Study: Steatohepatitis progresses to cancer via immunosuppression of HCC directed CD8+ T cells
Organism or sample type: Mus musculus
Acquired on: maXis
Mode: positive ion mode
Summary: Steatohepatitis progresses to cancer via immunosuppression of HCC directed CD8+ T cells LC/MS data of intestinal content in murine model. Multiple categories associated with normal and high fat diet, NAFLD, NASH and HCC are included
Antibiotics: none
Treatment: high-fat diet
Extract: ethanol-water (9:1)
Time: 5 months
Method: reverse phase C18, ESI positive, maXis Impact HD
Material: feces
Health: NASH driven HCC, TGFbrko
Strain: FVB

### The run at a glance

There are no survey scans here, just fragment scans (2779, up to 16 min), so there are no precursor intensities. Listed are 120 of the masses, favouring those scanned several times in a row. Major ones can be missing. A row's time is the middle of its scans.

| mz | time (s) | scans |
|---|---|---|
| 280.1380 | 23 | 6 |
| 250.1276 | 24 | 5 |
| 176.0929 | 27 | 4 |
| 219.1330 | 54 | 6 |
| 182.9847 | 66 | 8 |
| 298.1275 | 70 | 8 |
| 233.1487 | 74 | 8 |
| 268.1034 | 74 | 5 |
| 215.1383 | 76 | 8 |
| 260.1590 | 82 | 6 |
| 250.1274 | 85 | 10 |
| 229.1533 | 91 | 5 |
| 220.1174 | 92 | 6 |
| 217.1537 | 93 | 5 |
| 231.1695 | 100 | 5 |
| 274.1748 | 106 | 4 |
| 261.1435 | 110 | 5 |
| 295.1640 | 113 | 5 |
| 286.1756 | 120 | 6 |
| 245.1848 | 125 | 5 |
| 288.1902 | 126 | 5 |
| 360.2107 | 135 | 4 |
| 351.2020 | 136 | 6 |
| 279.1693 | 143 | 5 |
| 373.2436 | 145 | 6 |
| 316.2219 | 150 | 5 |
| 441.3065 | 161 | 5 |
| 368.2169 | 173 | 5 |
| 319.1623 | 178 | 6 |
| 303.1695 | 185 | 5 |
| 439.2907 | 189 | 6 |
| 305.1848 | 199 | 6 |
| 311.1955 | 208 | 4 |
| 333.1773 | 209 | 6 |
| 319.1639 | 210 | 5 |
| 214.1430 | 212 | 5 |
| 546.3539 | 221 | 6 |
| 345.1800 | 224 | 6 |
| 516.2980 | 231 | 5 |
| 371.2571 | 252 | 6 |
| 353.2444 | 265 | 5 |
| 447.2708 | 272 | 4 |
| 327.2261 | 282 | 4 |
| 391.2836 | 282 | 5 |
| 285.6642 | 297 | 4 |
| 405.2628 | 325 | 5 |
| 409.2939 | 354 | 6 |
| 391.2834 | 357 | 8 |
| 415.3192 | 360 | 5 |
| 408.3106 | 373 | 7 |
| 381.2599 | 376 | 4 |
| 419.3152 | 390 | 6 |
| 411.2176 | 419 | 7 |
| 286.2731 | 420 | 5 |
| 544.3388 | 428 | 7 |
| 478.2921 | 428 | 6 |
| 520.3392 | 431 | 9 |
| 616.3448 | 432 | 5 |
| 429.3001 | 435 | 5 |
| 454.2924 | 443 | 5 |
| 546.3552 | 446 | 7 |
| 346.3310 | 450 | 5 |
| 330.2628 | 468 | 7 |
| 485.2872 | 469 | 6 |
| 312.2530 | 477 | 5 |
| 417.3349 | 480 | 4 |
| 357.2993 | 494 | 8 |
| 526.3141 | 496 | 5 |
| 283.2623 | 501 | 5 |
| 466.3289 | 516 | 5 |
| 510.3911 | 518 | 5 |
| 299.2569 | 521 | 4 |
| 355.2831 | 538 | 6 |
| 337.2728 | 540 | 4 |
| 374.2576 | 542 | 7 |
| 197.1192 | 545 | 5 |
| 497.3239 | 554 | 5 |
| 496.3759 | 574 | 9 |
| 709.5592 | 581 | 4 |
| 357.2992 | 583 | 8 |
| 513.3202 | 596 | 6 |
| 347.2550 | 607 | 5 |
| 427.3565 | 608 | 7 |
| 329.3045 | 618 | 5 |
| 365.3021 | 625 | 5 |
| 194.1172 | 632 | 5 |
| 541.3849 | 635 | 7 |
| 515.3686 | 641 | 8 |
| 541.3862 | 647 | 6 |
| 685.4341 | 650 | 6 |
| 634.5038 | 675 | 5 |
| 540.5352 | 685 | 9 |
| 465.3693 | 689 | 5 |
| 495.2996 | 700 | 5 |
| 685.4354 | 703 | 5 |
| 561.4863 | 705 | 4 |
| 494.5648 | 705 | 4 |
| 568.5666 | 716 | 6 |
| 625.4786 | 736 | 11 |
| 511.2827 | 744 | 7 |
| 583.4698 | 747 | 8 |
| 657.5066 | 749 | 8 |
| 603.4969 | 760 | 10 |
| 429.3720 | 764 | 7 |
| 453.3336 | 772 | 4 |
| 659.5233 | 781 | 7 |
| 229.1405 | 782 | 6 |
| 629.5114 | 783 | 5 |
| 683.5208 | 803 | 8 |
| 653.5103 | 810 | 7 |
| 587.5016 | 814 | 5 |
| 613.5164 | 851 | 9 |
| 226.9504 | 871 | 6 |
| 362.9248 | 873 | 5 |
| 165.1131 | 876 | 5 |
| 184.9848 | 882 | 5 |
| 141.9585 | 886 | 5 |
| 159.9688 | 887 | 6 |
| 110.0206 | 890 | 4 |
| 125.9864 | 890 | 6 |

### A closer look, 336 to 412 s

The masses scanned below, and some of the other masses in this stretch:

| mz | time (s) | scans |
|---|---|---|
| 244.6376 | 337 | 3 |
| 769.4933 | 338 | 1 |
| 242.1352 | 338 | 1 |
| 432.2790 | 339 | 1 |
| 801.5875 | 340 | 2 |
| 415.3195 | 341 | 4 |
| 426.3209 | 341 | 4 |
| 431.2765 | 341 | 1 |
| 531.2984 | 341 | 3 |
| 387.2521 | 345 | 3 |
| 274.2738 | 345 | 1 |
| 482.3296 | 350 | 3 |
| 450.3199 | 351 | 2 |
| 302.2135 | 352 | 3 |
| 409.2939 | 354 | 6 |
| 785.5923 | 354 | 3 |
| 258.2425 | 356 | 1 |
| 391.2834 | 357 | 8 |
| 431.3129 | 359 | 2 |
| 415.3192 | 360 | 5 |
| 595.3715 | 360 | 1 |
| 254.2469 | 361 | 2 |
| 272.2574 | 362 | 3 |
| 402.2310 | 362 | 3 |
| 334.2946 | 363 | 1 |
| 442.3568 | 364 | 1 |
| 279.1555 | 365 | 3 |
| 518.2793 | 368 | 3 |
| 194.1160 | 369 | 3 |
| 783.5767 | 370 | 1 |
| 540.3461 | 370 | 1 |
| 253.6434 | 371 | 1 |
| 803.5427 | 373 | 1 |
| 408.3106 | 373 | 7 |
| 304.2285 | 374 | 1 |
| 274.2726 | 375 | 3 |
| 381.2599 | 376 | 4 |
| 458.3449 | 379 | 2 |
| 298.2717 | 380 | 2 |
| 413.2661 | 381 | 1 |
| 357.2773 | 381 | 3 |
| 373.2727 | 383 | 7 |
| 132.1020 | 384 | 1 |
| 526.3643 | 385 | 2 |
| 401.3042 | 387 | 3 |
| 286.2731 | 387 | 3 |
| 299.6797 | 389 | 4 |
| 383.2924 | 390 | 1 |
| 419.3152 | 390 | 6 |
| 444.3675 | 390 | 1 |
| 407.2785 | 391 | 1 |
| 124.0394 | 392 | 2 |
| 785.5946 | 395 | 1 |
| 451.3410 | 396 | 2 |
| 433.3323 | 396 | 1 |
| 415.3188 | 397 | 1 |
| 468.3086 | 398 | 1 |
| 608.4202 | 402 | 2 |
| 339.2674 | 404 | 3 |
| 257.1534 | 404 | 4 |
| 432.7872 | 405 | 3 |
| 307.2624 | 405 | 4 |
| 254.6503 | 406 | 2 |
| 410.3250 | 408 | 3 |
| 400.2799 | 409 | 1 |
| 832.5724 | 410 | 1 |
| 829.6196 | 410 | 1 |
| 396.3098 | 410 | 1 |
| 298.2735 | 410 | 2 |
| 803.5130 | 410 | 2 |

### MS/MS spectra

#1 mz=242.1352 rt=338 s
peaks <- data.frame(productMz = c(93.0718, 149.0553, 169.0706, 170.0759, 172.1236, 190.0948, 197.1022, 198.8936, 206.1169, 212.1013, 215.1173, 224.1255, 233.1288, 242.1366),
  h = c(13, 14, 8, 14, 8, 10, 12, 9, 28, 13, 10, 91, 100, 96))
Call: Mass differences fit H2O to 224.1255. No formula scored well. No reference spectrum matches.

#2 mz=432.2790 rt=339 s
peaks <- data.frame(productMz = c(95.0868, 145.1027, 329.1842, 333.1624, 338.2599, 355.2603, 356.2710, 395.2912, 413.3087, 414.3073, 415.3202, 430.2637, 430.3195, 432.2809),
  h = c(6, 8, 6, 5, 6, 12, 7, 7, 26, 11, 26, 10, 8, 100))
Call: Best ion formula, uncertain: C24H40NaO5+. The selected precursor is its M+1 isotope peak.

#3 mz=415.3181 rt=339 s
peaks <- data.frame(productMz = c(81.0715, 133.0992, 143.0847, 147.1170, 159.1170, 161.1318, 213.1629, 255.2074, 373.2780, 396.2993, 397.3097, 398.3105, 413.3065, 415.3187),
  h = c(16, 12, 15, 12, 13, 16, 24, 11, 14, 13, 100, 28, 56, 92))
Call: Composition C27H43O3+; not identified further. Likely class: Steroids and steroid derivatives.
Peak formulas, by exact mass: m/z 143.0847 C11H11+; m/z 147.1170 C11H15+; m/z 159.1170 C12H15+; m/z 161.1318 C12H17+; m/z 213.1629 C16H21+; m/z 396.2993 C27H40O2+•; m/z 397.3097 C27H41O2+; m/z 415.3187 C27H43O3+ (precursor)

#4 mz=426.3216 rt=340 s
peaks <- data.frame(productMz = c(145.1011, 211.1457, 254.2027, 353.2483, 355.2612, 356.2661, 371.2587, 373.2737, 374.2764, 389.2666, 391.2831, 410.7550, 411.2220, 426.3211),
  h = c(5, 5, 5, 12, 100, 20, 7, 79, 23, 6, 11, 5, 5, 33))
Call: [M+NH4]+ of C24H40O5; probably cholic acid, CC(CCC(=O)O)C1CCC2C3C(O)CC4CC(O)CCC4(C)C3CC(O)C12C or a near isomer. Likely class: Steroids and steroid derivatives.
Peak formulas, by exact mass: m/z 145.1011 C11H13+; m/z 355.2612 C24H35O2+; m/z 373.2737 C24H37O3+; m/z 391.2831 C24H39O4+; m/z 426.3211 C24H44NO5+ (precursor)
Structure candidates for C24H40O5 [M+NH4]+, most likely first: cholic acid, CC(CCC(=O)O)C1CCC2C3C(O)CC4CC(O)CCC4(C)C3CC(O)C12C: 0.35; Muricholic acid, CC(CCC(=O)O)C1CCC2C3C(O)C(O)C4CC(O)CCC4(C)C3CCC12C: 0.16; 1,3,12-Trihydroxycholan-24-oic acid, CC(CCC(=O)O)C1CCC2C3CCC4CC(O)CC(O)C4(C)C3CC(O)C12C: 0.05; avicholic acid, CC(CCC(=O)O)C1C(O)CC2C3C(O)CC4CC(O)CCC4(C)C3CCC21C: 0.04; 6a,12a-Dihydroxylithocholic acid, CC(CCC(=O)O)C1CCC2C3CC(O)C4CC(O)CCC4(C)C3CC(O)C12C: 0.04; something else: 0.36

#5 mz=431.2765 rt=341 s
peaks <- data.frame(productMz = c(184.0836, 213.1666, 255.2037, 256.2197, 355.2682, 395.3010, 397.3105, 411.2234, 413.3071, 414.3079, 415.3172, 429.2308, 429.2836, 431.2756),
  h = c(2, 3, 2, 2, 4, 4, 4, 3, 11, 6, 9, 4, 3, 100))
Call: Appears at about the same time as scan 4, and together they fit one molecule, C24H40O5, as [M+NH4]+ there and [M+Na]+ here. So this ion is probably C24H40NaO5+.

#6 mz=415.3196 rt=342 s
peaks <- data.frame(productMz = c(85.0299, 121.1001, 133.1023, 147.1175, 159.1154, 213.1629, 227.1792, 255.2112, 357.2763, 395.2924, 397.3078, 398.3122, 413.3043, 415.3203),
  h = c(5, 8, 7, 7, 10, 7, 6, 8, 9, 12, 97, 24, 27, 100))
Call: Composition C27H43O3+; not identified further. Likely class: Steroids and steroid derivatives.
Peak formulas, by exact mass: m/z 121.1001 C9H13+; m/z 147.1175 C11H15+; m/z 213.1629 C16H21+; m/z 227.1792 C17H23+; m/z 255.2112 C19H27+; m/z 357.2763 C24H37O2+; m/z 397.3078 C27H41O2+; m/z 415.3203 C27H43O3+ (precursor)

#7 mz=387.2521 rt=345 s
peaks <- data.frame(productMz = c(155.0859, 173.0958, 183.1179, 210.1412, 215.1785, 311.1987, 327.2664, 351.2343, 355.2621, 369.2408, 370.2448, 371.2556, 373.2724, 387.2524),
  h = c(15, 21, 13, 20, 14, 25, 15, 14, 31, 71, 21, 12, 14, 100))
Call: Composition C24H35O4+; not identified further. Likely class: Steroids and steroid derivatives.
Peak formulas, by exact mass: m/z 155.0859 C12H11+; m/z 173.0958 C12H13O+; m/z 210.1412 C16H18+•; m/z 215.1785 C16H23+; m/z 311.1987 C21H27O2+; m/z 369.2408 C24H33O3+; m/z 387.2524 C24H35O4+ (precursor)

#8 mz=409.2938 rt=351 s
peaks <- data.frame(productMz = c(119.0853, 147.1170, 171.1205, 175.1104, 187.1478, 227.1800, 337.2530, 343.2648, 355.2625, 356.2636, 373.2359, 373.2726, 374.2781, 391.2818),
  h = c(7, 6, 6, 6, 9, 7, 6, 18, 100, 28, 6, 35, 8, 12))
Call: C24H41O5+; most likely C24H40O5 as [M+H]+. No structure assigned. Likely class: Steroids and steroid derivatives.
Peak formulas, by exact mass: m/z 119.0853 C9H11+; m/z 147.1170 C11H15+; m/z 175.1104 C12H15O+; m/z 187.1478 C14H19+; m/z 337.2530 C24H33O+; m/z 343.2648 C23H35O2+; m/z 355.2625 C24H35O2+; m/z 373.2726 C24H37O3+; m/z 391.2818 C24H39O4+
Structure candidates for C24H40O5 [M+H]+, most likely first: CC(CCC(=O)O)C1CCC2C3C(O)CC4CC(O)CCC4(CO)C3CCC12C: 0.07; 3alpha,11beta,12beta-Trihydroxy-5beta-cholan-24-oic Acid, CC(CCC(=O)O)C1CCC2C3CCC4CC(O)CCC4(C)C3C(O)C(O)C12C: 0.06; 3alpha,7beta,21chi-Trihydroxy-5beta-cholan-24-oic Acid, CC12CCC(O)CC1CC(O)C1C2CCC2(C)C(C(CO)CCC(=O)O)CCC12: 0.03; something else: 0.84

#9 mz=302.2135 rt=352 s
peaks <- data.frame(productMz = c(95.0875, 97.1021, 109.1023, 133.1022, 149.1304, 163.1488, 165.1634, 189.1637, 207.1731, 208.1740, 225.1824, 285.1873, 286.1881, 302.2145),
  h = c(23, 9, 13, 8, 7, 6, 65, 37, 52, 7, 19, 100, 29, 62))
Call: Composition C16H32NO2S+; not identified further.
Peak formulas, by exact mass: m/z 163.1488 C12H19+; m/z 165.1634 C12H21+; m/z 189.1637 C14H21+; m/z 207.1731 C14H23O+; m/z 285.1873 C16H29O2S+; m/z 302.2145 C16H32NO2S+ (precursor)

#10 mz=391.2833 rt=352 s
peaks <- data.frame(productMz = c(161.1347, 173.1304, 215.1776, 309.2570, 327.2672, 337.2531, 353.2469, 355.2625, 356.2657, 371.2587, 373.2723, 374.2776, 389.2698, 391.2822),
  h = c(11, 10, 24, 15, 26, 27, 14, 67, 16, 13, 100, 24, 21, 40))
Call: Appears at about the same time as scan 8, and the two masses fit one molecule, C24H40O5, as [M+H]+ there and [M+H-H2O]+ here. Without that clue: Tentative: 12-Ketolithocholic acid (C24H38O4, [M+H]+), CC(CCC(=O)O)C1CCC2C3CCC4CC(O)CCC4(C)C3CC(=O)C12C, or a close isomer. Compound class: Lipids and lipid-like molecules > Steroids and steroid derivatives.
Peak formulas, by exact mass: m/z 309.2570 C23H33+; m/z 327.2672 C23H35O+; m/z 337.2531 C24H33O+; m/z 355.2625 C24H35O2+; m/z 373.2723 C24H37O3+; m/z 391.2822 C24H39O4+ (precursor)

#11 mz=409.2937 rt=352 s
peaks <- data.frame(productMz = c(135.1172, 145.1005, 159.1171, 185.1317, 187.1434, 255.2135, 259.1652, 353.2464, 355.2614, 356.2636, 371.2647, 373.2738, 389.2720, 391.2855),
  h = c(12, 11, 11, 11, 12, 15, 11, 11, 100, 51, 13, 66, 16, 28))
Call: Composition C24H41O5+; not identified further.
Peak formulas, by exact mass: m/z 135.1172 C10H15+; m/z 145.1005 C11H13+; m/z 159.1171 C12H15+; m/z 185.1317 C14H17+; m/z 355.2614 C24H35O2+; m/z 373.2738 C24H37O3+; m/z 391.2855 C24H39O4+
Structure candidates for C24H40O5 [M+H]+, most likely first: Muricholic acid, CC(CCC(=O)O)C1CCC2C3C(O)C(O)C4CC(O)CCC4(C)C3CCC12C: 0.07; 1,3,12-Trihydroxycholan-24-oic acid, CC(CCC(=O)O)C1CCC2C3CCC4CC(O)CC(O)C4(C)C3CC(O)C12C: 0.04; something else: 0.89

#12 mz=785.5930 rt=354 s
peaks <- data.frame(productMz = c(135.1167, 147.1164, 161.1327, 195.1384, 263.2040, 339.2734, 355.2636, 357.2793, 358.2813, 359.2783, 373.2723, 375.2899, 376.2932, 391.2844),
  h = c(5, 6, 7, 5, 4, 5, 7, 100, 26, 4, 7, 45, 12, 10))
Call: Composition C48H81O8+; not identified further. Likely class: Steroids and steroid derivatives.
Peak formulas, by exact mass: m/z 135.1167 C10H15+; m/z 147.1164 C11H15+; m/z 161.1327 C12H17+; m/z 195.1384 C12H19O2+; m/z 355.2636 C24H35O2+; m/z 357.2793 C24H37O2+; m/z 373.2723 C24H37O3+; m/z 375.2899 C24H39O3+; m/z 391.2844 C24H39O4+

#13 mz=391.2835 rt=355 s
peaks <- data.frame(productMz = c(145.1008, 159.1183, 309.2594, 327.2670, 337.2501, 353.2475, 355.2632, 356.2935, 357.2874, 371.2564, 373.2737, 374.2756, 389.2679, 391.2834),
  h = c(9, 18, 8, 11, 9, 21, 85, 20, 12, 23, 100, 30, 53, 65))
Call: Elutes with scan 8, and together they fit one molecule, C24H40O5, as [M+H]+ there and [M+H-H2O]+ here. So this ion is probably C24H39O4+.
Peak formulas, by exact mass: m/z 145.1008 C11H13+; m/z 327.2670 C23H35O+; m/z 337.2501 C24H33O+; m/z 355.2632 C24H35O2+; m/z 373.2737 C24H37O3+; m/z 391.2834 C24H39O4+ (precursor)

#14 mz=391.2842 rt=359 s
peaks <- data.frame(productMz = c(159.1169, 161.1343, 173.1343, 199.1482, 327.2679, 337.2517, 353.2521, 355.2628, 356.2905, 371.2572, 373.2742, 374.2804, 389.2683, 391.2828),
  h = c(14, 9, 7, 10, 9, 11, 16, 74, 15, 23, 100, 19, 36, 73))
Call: Elutes with scan 8, and together they fit one molecule, C24H40O5, as [M+H]+ there and [M+H-H2O]+ here. The ion is then C24H39O4+.
Peak formulas, by exact mass: m/z 159.1169 C12H15+; m/z 199.1482 C15H19+; m/z 327.2679 C23H35O+; m/z 337.2517 C24H33O+; m/z 355.2628 C24H35O2+; m/z 373.2742 C24H37O3+; m/z 391.2828 C24H39O4+ (precursor)

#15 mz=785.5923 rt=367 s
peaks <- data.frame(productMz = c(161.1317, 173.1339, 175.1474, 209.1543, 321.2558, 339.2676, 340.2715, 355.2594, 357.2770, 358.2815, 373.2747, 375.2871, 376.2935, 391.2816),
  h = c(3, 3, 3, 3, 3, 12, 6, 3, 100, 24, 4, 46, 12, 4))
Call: Composition C48H81O8+; not identified further. Likely class: Steroids and steroid derivatives.
Peak formulas, by exact mass: m/z 339.2676 C24H35O+; m/z 357.2770 C24H37O2+; m/z 375.2871 C24H39O3+

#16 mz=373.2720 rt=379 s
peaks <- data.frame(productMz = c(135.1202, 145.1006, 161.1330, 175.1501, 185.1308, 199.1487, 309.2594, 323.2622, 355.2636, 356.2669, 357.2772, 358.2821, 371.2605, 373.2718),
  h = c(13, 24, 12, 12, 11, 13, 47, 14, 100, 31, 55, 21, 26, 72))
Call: Best ion formula, uncertain: C24H37O3+.

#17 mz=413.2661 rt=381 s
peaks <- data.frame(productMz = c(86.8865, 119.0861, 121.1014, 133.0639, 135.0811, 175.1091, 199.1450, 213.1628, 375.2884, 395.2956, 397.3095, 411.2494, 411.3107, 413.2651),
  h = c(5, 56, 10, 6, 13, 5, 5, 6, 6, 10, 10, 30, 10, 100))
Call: C24H38NaO4+; most likely C24H38O4 as [M+Na]+. No structure assigned. A better scan would help confirm this.
Peak formulas, by exact mass: m/z 119.0861 C9H11+; m/z 121.1014 C9H13+; m/z 133.0639 C9H9O+; m/z 135.0811 C9H11O+; m/z 175.1091 C10H16NaO+; m/z 213.1628 C16H21+; m/z 413.2651 C24H38NaO4+ (precursor)
Structure candidates for C24H38O4 [M+Na]+, most likely first: 3a,7k-chenodeoxy-cholic-acid, CC(CCC(=O)O)C1CCC2C3C(=O)CC4CC(O)CCC4(C)C3CCC12C: 0.20; Apocholic acid, CC(CCC(=O)O)C1CCC2=C3CCC4CC(O)CCC4(C)C3CC(O)C21C: 0.10; something else: 0.70

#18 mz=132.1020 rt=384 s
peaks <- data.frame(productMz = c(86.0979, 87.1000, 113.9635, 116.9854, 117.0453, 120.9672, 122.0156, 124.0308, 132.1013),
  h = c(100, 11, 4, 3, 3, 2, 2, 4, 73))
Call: Composition C6H14NO2+; not identified further. A better scan would help confirm this.

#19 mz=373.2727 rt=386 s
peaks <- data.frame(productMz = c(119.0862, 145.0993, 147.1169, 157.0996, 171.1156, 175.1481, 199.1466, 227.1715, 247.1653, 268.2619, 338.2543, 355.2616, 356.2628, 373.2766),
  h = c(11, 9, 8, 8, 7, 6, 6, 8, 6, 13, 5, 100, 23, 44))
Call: Composition C24H37O3+; not identified further. Likely class: Steroids and steroid derivatives.
Peak formulas, by exact mass: m/z 119.0862 C9H11+; m/z 147.1169 C11H15+; m/z 171.1156 C13H15+; m/z 175.1481 C13H19+; m/z 199.1466 C15H19+; m/z 355.2616 C24H35O2+

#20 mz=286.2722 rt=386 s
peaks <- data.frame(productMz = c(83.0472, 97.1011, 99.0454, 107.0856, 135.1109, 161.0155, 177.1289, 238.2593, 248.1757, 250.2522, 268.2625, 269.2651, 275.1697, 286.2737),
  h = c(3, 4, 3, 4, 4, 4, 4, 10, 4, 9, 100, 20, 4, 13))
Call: C17H36NO2+; most likely C17H35NO2 as [M+H]+. No structure assigned. A better scan would help confirm this.
Peak formulas, by exact mass: m/z 250.2522 C17H32N+; m/z 268.2625 C17H34NO+; m/z 286.2737 C17H36NO2+ (precursor)

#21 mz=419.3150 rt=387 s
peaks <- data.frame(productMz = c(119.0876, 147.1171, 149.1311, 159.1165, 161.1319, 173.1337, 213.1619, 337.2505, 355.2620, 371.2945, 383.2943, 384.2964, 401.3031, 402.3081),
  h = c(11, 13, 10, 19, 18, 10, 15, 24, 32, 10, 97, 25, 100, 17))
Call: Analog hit: a known compound | CCc1ccccc1OC(=O)CCC(C)C1CCC2C3C(=O)CC4CC(O)CCC4(C)C3CCC12C | [M+H]+ | delta -76.0313 | -C6H4. Likely C26H42O4, observed as [M+H]+. The scaffold is a hypothesis.
Peak formulas, by exact mass: m/z 147.1171 C11H15+; m/z 159.1165 C12H15+; m/z 161.1319 C12H17+; m/z 355.2620 C24H35O2+; m/z 383.2943 C26H39O2+; m/z 401.3031 C26H41O3+

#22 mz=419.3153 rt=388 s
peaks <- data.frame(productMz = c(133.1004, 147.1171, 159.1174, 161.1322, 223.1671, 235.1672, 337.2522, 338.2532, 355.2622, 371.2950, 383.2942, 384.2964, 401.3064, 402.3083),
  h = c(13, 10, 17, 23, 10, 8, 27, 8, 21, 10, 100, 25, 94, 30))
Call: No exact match. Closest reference: a known compound, COC(=O)CCC(C)C1CCC2C3CC(=O)C4CC(O)CCC4(C)C3CCC12C ([M+H]+ 405.2999), shifted by +14.0157 (+CH2). That gives C26H42O4 ([M+H]+). The formula is firmer than the structure.
Peak formulas, by exact mass: m/z 133.1004 C10H13+; m/z 147.1171 C11H15+; m/z 159.1174 C12H15+; m/z 161.1322 C12H17+; m/z 337.2522 C24H33O+; m/z 383.2942 C26H39O2+; m/z 401.3064 C26H41O3+

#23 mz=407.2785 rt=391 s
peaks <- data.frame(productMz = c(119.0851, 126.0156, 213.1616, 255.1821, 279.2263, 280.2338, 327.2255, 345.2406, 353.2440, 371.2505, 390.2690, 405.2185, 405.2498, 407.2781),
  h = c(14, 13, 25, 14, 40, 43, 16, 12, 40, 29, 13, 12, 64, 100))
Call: C24H39O5+; most likely C24H38O5 as [M+H]+. No structure assigned. Some main peaks are unassigned, so the spectrum may be mixed.

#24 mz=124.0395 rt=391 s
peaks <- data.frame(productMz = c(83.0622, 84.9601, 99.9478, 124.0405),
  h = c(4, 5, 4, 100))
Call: Best ion formula, uncertain: C6H6NO2+. A better scan would help confirm this.

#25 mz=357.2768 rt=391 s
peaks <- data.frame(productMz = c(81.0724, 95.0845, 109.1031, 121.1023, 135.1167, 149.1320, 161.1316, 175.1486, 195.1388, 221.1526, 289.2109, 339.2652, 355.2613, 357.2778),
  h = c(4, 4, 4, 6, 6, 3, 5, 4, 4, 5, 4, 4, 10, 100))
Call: Composition C24H37O2+; not identified further.

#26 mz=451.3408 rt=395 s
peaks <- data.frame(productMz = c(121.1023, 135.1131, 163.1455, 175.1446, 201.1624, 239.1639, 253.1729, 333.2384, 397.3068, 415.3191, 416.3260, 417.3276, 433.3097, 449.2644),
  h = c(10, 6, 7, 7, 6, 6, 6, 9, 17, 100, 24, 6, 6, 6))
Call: C27H47O5+; most likely C27H46O5 as [M+H]+. No structure assigned. Likely class: Steroids and steroid derivatives.
Peak formulas, by exact mass: m/z 201.1624 C15H21+; m/z 239.1639 C14H23O3+; m/z 397.3068 C27H41O2+; m/z 415.3191 C27H43O3+; m/z 416.3260 C27H44O3+•

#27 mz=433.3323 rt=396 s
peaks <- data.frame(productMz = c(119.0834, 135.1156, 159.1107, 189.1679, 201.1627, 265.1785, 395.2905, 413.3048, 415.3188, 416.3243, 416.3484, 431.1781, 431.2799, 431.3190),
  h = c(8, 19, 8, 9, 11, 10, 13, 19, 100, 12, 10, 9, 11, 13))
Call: Elutes with scan 26, and together they fit one molecule, C27H46O5, as [M+H]+ there and [M+H-H2O]+ here. So this ion is probably C27H45O4+.
Peak formulas, by exact mass: m/z 135.1156 C10H15+; m/z 201.1627 C15H21+; m/z 265.1785 C16H25O3+; m/z 415.3188 C27H43O3+
Structure candidates for C27H44O4 [M+H]+, most likely first: CC(CCC(=O)O)C1CCC2(C)C3CCC4C(C)(C)C(O)CCC4(C)C3C(=O)CC12C: 0.10; something else: 0.90

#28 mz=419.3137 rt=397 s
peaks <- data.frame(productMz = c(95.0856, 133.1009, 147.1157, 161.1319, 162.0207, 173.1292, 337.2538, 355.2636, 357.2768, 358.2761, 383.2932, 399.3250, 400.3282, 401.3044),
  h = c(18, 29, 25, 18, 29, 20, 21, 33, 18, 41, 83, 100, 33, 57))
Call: Composition C26H43O4+; not identified further. Likely class: Steroids and steroid derivatives.
Peak formulas, by exact mass: m/z 95.0856 C7H11+; m/z 133.1009 C10H13+; m/z 147.1157 C11H15+; m/z 161.1319 C12H17+; m/z 337.2538 C24H33O+; m/z 355.2636 C24H35O2+; m/z 357.2768 C24H37O2+; m/z 383.2932 C26H39O2+; m/z 401.3044 C26H41O3+

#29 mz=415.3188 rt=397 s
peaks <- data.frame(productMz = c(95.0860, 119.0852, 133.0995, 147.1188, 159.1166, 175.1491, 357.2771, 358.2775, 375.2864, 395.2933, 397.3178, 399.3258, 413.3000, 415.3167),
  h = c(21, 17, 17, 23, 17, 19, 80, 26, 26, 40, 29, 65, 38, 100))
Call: Composition C27H43O3+; not identified further. A better scan would help confirm this.

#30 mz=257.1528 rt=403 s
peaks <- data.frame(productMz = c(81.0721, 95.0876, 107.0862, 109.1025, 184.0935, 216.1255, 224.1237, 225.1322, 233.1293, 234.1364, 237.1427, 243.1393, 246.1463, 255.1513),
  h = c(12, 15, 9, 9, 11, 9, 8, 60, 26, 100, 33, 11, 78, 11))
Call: Small ions: 107.0862 C8H11+. No formula scored well. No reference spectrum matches.

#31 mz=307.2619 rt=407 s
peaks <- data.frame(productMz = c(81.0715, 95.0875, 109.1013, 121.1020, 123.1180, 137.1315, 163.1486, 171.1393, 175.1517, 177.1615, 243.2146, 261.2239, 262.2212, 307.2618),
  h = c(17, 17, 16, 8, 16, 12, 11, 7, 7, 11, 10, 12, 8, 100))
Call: Composition C20H35O2+; not identified further. A better scan would help confirm this.

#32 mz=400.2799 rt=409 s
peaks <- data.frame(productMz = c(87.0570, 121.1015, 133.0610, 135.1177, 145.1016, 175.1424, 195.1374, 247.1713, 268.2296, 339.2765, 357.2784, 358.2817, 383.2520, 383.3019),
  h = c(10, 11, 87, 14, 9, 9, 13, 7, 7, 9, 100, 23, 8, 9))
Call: Best ion formula, uncertain: C20H38N3O5+.

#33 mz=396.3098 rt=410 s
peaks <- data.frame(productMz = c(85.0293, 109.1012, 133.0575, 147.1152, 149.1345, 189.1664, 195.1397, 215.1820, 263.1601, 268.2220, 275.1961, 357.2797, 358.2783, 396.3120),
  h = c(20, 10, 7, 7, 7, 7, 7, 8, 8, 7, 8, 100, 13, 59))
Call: Best ion formula, uncertain: C23H42NO4+.

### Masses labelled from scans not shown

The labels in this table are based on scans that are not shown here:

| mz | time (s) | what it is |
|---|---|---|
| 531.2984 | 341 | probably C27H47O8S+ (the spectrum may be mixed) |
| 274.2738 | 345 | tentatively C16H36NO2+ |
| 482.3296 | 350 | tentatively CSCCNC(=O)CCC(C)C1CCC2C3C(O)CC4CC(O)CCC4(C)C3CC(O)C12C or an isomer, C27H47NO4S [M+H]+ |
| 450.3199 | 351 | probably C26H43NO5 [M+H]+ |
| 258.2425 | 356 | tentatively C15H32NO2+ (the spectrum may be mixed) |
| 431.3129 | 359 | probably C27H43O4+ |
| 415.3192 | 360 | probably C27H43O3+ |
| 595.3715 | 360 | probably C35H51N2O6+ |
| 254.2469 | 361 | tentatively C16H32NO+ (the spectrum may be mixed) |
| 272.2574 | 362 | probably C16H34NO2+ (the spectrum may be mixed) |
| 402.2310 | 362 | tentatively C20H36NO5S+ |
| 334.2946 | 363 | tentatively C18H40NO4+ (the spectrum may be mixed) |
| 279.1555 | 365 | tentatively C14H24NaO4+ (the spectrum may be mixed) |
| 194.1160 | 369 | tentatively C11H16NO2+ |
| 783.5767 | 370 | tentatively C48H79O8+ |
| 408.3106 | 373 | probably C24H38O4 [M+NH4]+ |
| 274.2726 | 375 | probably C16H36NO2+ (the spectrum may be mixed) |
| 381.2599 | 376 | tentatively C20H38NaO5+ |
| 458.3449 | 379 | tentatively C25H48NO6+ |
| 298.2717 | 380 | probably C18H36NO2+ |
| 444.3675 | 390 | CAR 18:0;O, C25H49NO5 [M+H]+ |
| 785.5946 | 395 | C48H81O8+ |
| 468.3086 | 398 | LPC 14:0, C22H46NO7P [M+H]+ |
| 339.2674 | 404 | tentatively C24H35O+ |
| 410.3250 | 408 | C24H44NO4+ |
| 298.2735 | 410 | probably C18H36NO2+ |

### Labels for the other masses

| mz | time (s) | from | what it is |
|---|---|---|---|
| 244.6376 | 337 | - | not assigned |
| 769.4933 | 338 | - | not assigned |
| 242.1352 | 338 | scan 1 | not assigned |
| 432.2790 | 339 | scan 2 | perhaps an isotope peak of C24H40NaO5+ |
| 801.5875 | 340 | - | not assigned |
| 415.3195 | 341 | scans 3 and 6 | C27H43O3+ |
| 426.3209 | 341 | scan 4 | likely cholic acid or an isomer, C24H40O5 [M+NH4]+ |
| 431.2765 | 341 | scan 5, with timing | probably [M+Na]+ of the molecule that gives 426.3209 (likely cholic acid or an isomer) |
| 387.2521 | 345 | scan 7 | C24H35O4+ |
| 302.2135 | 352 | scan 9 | C16H32NO2S+ |
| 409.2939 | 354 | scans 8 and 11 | probably C24H40O5 [M+H]+ |
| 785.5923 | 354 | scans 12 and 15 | C48H81O8+ |
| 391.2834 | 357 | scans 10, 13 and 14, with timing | tentatively 12-Ketolithocholic acid or an isomer, C24H38O4 [M+H]+, though it may just be [M+H-H2O]+ of the molecule that gives 409.2939 (C24H40O5) |
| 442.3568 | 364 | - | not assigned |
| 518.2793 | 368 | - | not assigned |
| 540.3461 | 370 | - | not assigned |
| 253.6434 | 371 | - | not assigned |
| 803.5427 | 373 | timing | probably [2M+Na]+ of the molecule that gives 408.3106 (C24H38O4) |
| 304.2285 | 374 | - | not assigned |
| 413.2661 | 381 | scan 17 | probably C24H38O4 [M+Na]+ |
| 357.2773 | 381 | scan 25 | probably C24H37O2+ |
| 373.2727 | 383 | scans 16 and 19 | tentatively C24H37O3+ |
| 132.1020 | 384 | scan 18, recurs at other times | probably C6H14NO2+ (perhaps background, or a peak's tail) |
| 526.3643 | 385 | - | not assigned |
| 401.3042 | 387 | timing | probably [M+H-H2O]+ of the molecule that gives 419.3152 (C26H42O4) |
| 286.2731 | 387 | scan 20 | probably C17H35NO2 [M+H]+ |
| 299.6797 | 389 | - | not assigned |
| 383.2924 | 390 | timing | probably [M+H-2H2O]+ of the molecule that gives 419.3152 (C26H42O4) |
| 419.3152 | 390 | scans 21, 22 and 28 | probably C26H42O4 [M+H]+ |
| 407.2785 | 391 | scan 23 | probably C24H38O5 [M+H]+ (the spectrum may be mixed) |
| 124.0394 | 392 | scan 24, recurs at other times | tentatively C6H6NO2+ (perhaps background, or a peak's tail) |
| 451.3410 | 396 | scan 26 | probably C27H46O5 [M+H]+ |
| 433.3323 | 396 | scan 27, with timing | probably [M+H-H2O]+ of the molecule that gives 451.3410 (C27H46O5) |
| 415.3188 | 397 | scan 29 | probably C27H43O3+ |
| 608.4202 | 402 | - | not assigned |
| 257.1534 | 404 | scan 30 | not assigned |
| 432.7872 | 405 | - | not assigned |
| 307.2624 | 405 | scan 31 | probably C20H35O2+ |
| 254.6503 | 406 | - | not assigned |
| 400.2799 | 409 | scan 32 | tentatively C20H38N3O5+ |
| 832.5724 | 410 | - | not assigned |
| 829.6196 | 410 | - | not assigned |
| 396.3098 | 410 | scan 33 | tentatively C23H42NO4+ |
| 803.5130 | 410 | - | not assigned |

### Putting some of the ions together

- At 341 s, 2 masses probably come from one molecule, likely cholic acid or an isomer (C24H40O5): 426.3209 [M+NH4]+ and 431.2765 [M+Na]+.
- At 373 s, 2 masses probably come from one molecule, C24H38O4: 408.3106 [M+NH4]+ and 803.5427 [2M+Na]+.
- At 390 s, 3 masses probably come from one molecule, C26H42O4: 419.3152 [M+H]+, 401.3042 [M+H-H2O]+ and 383.2924 [M+H-2H2O]+.
- At 396 s, 2 masses probably come from one molecule, C27H46O5: 451.3410 [M+H]+ and 433.3323 [M+H-H2O]+.